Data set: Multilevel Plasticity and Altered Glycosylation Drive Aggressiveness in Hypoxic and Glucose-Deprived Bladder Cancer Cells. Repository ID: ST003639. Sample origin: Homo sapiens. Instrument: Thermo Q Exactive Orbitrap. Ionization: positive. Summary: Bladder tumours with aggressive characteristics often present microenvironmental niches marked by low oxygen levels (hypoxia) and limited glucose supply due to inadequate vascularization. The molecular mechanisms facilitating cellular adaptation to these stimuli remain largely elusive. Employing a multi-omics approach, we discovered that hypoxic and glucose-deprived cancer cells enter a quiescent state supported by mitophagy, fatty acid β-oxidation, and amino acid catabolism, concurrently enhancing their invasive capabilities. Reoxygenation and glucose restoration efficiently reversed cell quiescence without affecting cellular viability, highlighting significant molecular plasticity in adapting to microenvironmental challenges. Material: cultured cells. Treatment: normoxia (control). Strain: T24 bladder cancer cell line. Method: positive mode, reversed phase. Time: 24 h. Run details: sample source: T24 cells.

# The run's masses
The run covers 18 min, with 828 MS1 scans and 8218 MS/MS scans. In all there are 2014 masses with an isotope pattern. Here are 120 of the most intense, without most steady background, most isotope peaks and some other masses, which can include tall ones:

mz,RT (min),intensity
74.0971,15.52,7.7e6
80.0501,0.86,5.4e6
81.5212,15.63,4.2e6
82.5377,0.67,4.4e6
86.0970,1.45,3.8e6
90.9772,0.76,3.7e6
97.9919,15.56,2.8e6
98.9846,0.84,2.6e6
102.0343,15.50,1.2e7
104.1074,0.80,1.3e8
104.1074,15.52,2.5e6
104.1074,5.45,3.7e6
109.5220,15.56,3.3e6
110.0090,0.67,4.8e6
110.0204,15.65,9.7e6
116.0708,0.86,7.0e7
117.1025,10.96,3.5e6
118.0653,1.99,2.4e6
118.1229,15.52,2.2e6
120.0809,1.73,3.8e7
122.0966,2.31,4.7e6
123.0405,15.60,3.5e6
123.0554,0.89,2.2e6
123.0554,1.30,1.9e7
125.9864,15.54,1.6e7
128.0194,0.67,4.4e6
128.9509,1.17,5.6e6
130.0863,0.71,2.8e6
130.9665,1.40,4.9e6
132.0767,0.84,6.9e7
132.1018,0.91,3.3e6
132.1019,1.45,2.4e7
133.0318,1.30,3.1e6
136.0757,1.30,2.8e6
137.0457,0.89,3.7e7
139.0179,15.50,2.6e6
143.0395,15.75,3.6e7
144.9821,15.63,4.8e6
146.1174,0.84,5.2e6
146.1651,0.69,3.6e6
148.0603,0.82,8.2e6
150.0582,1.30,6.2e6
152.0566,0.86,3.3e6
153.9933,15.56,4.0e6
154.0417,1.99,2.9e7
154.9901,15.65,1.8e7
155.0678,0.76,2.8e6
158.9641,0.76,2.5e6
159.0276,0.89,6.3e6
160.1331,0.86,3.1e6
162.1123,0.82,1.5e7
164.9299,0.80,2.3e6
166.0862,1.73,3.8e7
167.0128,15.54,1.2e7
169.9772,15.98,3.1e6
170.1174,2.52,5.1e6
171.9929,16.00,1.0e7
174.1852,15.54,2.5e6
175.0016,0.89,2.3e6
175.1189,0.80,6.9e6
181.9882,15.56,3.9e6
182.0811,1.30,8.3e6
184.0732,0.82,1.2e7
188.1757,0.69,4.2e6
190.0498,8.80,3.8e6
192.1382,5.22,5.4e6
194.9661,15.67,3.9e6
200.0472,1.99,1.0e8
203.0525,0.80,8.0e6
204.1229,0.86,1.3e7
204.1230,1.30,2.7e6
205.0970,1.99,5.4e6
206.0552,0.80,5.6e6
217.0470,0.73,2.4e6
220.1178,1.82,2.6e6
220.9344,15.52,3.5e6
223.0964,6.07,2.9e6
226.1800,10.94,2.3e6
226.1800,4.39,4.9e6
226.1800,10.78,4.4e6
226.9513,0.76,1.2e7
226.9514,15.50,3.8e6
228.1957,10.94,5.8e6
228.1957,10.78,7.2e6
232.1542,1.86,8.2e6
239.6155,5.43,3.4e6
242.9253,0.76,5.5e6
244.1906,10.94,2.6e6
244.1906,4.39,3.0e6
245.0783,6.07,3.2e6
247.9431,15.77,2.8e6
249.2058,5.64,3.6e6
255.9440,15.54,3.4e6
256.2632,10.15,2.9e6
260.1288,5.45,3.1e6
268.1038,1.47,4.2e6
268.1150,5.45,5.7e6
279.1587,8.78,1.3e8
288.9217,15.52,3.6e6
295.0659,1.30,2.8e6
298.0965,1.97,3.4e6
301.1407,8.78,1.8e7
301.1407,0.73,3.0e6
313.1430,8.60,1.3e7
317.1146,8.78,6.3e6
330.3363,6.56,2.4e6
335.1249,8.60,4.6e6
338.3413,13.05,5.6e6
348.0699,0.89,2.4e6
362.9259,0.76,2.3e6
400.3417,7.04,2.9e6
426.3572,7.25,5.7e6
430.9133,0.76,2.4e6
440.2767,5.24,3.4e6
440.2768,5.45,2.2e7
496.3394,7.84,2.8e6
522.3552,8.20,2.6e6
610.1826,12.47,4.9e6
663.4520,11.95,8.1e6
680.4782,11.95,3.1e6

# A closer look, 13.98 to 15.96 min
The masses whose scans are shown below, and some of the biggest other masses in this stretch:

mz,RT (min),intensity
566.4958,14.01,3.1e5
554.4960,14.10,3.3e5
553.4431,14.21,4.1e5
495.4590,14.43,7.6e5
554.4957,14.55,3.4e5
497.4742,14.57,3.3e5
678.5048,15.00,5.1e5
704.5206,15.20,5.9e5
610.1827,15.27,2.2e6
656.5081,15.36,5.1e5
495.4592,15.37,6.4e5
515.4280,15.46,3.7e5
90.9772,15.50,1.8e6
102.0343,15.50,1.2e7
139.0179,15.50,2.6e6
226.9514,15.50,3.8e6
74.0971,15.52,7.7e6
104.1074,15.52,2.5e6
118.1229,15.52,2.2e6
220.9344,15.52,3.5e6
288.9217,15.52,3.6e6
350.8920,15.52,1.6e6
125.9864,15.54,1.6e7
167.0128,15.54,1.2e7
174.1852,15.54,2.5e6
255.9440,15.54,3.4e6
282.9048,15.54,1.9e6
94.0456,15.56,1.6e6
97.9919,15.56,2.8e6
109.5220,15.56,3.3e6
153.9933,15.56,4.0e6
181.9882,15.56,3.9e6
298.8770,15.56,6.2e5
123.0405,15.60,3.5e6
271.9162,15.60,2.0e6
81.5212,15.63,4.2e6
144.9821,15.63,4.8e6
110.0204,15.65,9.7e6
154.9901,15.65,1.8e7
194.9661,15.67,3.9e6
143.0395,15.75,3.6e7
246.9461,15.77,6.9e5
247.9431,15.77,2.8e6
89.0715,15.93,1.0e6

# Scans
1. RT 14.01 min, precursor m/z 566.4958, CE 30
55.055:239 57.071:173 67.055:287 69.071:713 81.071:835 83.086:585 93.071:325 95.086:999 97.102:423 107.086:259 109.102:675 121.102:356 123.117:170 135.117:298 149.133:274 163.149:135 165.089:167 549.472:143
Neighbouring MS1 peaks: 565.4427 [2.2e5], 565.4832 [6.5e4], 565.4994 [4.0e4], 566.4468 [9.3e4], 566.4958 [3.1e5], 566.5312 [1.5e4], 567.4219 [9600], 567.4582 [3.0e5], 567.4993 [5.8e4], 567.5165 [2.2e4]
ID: Neutral losses: NH3 to 549.472. Candidate ion formulas, none certain: C35H68NO2S+ 0.78. If C35H68NO2S+: assigned ions: 549.472 C35H65O2S+, 163.149 C12H19+, 149.133 C11H17+, 135.117 C10H15+, 123.117 C9H15+, 121.102 C9H13+, 109.102 C8H13+, 107.086 C8H11+, 97.102 C7H13+, 95.086 C7H11+, 93.071 C7H9+, 83.086 C6H11+, 81.071 C6H9+, 69.071 C5H9+, 67.055 C5H7+, 57.071 C4H9+, 55.055 C4H7+. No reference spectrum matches.

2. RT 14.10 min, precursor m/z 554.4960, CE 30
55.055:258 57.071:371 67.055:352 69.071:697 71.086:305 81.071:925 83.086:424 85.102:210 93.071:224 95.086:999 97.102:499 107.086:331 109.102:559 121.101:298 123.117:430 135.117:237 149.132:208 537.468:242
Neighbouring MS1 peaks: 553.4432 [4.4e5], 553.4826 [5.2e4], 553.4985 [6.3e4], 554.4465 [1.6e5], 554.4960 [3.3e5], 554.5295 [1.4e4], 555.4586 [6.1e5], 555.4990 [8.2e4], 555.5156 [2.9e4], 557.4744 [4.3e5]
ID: Fragments with one fitting formula: 135.117 C10H15+, 123.117 C9H15+, 121.101 C9H13+, 109.102 C8H13+, 107.086 C8H11+, 97.102 C7H13+, 95.086 C7H11+, 93.071 C7H9+, 85.102 C6H13+, 83.086 C6H11+, 81.071 C6H9+, 71.086 C5H11+, 69.071 C5H9+, 67.055 C5H7+, 57.071 C4H9+. Candidate ion formulas, none certain: C34H68NO2S+ 0.11. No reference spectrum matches.

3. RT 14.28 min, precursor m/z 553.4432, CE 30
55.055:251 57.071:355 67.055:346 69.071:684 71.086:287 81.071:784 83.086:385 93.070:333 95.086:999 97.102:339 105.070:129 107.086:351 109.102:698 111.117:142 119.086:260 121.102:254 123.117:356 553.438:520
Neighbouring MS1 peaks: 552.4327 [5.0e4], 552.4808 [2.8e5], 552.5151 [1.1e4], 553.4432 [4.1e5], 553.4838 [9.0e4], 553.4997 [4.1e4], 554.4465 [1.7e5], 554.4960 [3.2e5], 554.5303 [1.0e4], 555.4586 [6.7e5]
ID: Fragments with one fitting formula: 123.117 C9H15+, 121.102 C9H13+, 119.086 C9H11+, 111.117 C8H15+, 109.102 C8H13+, 107.086 C8H11+, 105.070 C8H9+, 97.102 C7H13+, 95.086 C7H11+, 93.070 C7H9+, 83.086 C6H11+, 81.071 C6H9+, 71.086 C5H11+, 69.071 C5H9+, 67.055 C5H7+. Formula: undetermined. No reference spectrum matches.

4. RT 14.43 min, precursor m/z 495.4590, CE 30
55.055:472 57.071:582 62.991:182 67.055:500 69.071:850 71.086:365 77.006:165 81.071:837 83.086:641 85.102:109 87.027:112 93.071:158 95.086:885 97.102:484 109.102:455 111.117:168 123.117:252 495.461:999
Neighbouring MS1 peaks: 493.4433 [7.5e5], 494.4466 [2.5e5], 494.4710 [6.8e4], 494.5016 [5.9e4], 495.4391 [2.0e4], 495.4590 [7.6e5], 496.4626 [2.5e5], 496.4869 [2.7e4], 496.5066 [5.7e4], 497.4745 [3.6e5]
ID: Ion formula probably C32H63OS+.
Assigned peaks: 55.055 C4H7+ | 57.071 C4H9+ | 62.991 CH3OS+ | 67.055 C5H7+ | 69.071 C5H9+ | 71.086 C5H11+ | 77.006 C2H5OS+ | 81.071 C6H9+ | 83.086 C6H11+ | 85.102 C6H13+ | 87.027 C4H7S+ | 93.071 C7H9+ | 95.086 C7H11+ | 97.102 C7H13+ | 109.102 C8H13+ | 111.117 C8H15+ | 123.117 C9H15+ | 495.461 C32H63OS+ (precursor)

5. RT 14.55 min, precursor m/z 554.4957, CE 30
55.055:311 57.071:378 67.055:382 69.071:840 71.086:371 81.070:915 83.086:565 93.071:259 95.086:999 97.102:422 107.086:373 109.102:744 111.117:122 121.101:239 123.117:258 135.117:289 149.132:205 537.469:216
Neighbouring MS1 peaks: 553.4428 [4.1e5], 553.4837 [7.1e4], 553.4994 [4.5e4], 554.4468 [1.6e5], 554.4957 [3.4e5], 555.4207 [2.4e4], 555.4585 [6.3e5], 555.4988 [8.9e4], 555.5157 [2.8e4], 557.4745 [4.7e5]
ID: Candidate ion formulas, none certain: C34H68NO2S+ 0.62. If C34H68NO2S+: peaks explained: 149.132 C11H17+, 135.117 C10H15+, 123.117 C9H15+, 121.101 C9H13+, 111.117 C8H15+, 109.102 C8H13+, 107.086 C8H11+, 97.102 C7H13+, 95.086 C7H11+, 93.071 C7H9+, 83.086 C6H11+, 81.070 C6H9+, 71.086 C5H11+, 69.071 C5H9+, 67.055 C5H7+, 57.071 C4H9+, 55.055 C4H7+. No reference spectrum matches.

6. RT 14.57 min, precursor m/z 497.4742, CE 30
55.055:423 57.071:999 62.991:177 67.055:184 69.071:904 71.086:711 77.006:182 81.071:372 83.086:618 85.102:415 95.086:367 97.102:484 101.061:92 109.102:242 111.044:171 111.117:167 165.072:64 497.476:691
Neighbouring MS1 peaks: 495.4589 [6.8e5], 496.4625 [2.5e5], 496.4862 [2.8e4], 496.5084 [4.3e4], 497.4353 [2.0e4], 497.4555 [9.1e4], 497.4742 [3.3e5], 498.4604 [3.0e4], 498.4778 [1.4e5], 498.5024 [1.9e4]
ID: Fragments with one fitting formula: 111.117 C8H15+, 111.044 C6H7O2+, 109.102 C8H13+, 101.061 C5H9O2+, 97.102 C7H13+, 95.086 C7H11+, 85.102 C6H13+, 83.086 C6H11+, 81.071 C6H9+, 71.086 C5H11+, 69.071 C5H9+, 55.055 C4H7+. Formula: undetermined. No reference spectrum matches.

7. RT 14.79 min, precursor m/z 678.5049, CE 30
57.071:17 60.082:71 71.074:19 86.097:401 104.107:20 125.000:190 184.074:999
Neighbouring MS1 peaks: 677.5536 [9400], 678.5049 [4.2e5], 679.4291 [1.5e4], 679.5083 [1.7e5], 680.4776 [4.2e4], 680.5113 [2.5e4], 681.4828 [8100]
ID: phosphatidylcholine; PC 28:0; C36H72NO8P; [M+H]+.
Assigned peaks: 60.082 C3H10N+ | 86.097 C5H12N+ | 125.000 C2H6O4P+ | 184.074 C5H15NO4P+

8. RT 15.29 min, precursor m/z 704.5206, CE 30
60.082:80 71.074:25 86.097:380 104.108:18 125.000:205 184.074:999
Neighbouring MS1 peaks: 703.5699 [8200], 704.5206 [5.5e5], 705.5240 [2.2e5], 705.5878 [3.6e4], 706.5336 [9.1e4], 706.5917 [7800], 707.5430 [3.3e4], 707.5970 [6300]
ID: phosphatidylcholine; PC 30:1; C38H74NO8P; [M+H]+.
Assigned peaks: 60.082 C3H10N+ | 86.097 C5H12N+ | 125.000 C2H6O4P+ | 184.074 C5H15NO4P+

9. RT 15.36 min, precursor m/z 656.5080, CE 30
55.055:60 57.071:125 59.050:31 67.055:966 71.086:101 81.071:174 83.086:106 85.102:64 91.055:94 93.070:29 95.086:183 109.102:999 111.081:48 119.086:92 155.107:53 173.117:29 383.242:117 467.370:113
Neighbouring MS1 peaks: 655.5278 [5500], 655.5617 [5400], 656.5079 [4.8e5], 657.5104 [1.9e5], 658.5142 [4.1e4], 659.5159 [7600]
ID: C37H70NO8+; most likely C37H66O8 as [M+NH4]+. No structure assigned. Class: Glycerolipids.
Assigned peaks: 55.055 C4H7+ | 57.071 C4H9+ | 67.055 C5H7+ | 71.086 C5H11+ | 81.071 C6H9+ | 83.086 C6H11+ | 85.102 C6H13+ | 91.055 C7H7+ | 95.086 C7H11+ | 109.102 C8H13+ | 111.081 C7H11O+ | 119.086 C9H11+ | 155.107 C9H15O2+

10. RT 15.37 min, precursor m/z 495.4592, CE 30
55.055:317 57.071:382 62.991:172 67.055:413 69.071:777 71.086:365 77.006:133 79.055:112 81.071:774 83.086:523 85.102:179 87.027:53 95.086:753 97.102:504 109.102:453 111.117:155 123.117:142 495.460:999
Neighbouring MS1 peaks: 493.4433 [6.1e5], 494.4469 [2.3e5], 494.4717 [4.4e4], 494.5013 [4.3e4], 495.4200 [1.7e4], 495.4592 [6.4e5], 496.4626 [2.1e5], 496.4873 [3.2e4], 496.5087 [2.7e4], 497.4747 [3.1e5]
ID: Ion formula probably C32H63OS+.
Assigned peaks: 55.055 C4H7+ | 57.071 C4H9+ | 62.991 CH3OS+ | 67.055 C5H7+ | 69.071 C5H9+ | 71.086 C5H11+ | 77.006 C2H5OS+ | 79.055 C6H7+ | 81.071 C6H9+ | 83.086 C6H11+ | 85.102 C6H13+ | 87.027 C4H7S+ | 95.086 C7H11+ | 97.102 C7H13+ | 109.102 C8H13+ | 111.117 C8H15+ | 123.117 C9H15+ | 495.460 C32H63OS+ (precursor)

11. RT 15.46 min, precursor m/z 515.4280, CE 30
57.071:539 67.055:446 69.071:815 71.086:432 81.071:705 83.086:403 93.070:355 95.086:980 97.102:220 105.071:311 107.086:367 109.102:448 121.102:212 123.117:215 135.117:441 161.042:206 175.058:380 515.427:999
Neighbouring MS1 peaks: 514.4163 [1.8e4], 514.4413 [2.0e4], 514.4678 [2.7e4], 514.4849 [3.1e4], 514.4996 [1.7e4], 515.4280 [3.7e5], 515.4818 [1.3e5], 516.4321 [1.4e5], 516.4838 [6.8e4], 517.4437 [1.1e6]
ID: Fragments with one fitting formula: 135.117 C10H15+, 123.117 C9H15+, 121.102 C9H13+, 109.102 C8H13+, 107.086 C8H11+, 105.071 C8H9+, 97.102 C7H13+, 95.086 C7H11+, 93.070 C7H9+, 83.086 C6H11+, 81.071 C6H9+, 71.086 C5H11+, 69.071 C5H9+, 67.055 C5H7+, 57.071 C4H9+. Formula: undetermined. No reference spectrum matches.

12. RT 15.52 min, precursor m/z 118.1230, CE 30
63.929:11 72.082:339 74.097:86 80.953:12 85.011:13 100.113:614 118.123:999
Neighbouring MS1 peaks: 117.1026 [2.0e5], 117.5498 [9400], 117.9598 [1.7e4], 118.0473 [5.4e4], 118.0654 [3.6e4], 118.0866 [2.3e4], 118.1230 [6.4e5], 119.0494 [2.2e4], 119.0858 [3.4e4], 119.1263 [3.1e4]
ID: Ion formula C6H16NO+; adduct and structure open. May be an in-source fragment.
Assigned peaks: 72.082 C4H10N+ (C2H6O lost) | 74.097 C4H12N+ (C2H4O lost) | 100.113 C6H14N+ (H2O lost) | 118.123 C6H16NO+ (precursor)

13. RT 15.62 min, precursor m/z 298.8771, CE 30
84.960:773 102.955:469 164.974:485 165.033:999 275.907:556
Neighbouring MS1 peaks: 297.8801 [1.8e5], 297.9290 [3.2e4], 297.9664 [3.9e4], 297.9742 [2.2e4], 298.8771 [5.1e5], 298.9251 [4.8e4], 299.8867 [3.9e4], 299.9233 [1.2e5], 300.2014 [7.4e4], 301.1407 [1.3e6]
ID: Likely inorganic or metal-containing ion.

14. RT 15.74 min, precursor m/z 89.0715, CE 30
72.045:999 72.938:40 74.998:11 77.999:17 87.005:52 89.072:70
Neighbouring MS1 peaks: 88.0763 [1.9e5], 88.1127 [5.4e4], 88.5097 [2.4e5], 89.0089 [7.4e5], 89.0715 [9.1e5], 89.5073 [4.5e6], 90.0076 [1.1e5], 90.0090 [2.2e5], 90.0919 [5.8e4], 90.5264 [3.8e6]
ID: C3H9N2O+; most likely C3H8N2O as [M+H]+. No structure assigned. The spectrum may be mixed.
Chance of each structure for C3H8N2O [M+H]+: 1,1-Dimethylurea, CN(C)C(N)=O 0.07 | beta-alaninamide, NCCC(N)=O 0.07 | something else 0.86
Assigned peaks: 72.045 C3H6NO+ (NH3 lost) | 89.072 C3H9N2O+ (precursor)

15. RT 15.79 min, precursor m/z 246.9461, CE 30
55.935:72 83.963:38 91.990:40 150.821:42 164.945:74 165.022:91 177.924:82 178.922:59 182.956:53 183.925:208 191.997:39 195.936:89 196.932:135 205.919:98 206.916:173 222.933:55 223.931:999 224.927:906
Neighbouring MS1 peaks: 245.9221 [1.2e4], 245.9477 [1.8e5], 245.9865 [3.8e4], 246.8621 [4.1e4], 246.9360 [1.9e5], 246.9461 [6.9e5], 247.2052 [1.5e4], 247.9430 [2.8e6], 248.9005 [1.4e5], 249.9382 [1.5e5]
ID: Likely inorganic or metal-containing ion.

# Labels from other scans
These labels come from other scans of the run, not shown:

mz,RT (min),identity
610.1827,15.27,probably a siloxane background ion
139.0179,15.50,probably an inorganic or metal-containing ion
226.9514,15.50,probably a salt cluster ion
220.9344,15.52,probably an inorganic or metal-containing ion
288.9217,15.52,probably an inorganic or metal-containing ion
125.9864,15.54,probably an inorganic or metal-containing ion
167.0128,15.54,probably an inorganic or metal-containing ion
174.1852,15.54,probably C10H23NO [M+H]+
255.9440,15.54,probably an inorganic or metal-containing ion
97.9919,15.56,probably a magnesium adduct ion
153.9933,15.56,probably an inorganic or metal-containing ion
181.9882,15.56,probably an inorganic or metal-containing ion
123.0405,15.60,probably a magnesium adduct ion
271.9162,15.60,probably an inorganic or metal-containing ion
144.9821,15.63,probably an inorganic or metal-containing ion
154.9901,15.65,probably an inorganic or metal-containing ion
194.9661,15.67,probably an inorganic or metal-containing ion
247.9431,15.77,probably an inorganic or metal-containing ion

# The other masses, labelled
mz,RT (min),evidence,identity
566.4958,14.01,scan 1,unknown
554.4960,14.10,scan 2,unknown
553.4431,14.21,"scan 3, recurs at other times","unknown (perhaps background, or a peak's tail)"
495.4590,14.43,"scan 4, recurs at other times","tentatively C32H63OS+ (perhaps background, or a peak's tail)"
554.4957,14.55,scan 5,unknown
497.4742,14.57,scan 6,unknown
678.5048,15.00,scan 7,"PC 28:0, C36H72NO8P [M+H]+"
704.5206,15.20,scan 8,"PC 30:1, C38H74NO8P [M+H]+"
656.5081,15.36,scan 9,probably C37H66O8 [M+NH4]+
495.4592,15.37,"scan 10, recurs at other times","tentatively C32H63OS+ (perhaps background, or a peak's tail)"
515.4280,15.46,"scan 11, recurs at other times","unknown (perhaps background, or a peak's tail)"
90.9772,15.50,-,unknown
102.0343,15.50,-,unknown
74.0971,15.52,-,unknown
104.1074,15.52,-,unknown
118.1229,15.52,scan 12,C6H16NO+
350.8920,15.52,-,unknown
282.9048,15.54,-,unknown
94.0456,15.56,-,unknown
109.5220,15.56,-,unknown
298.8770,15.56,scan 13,probably an inorganic or metal-containing ion
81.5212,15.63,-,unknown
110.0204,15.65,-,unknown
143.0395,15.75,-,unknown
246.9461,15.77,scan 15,probably an inorganic or metal-containing ion
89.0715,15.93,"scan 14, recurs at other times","probably C3H8N2O [M+H]+ (the spectrum may be mixed) (perhaps background, or a peak's tail)"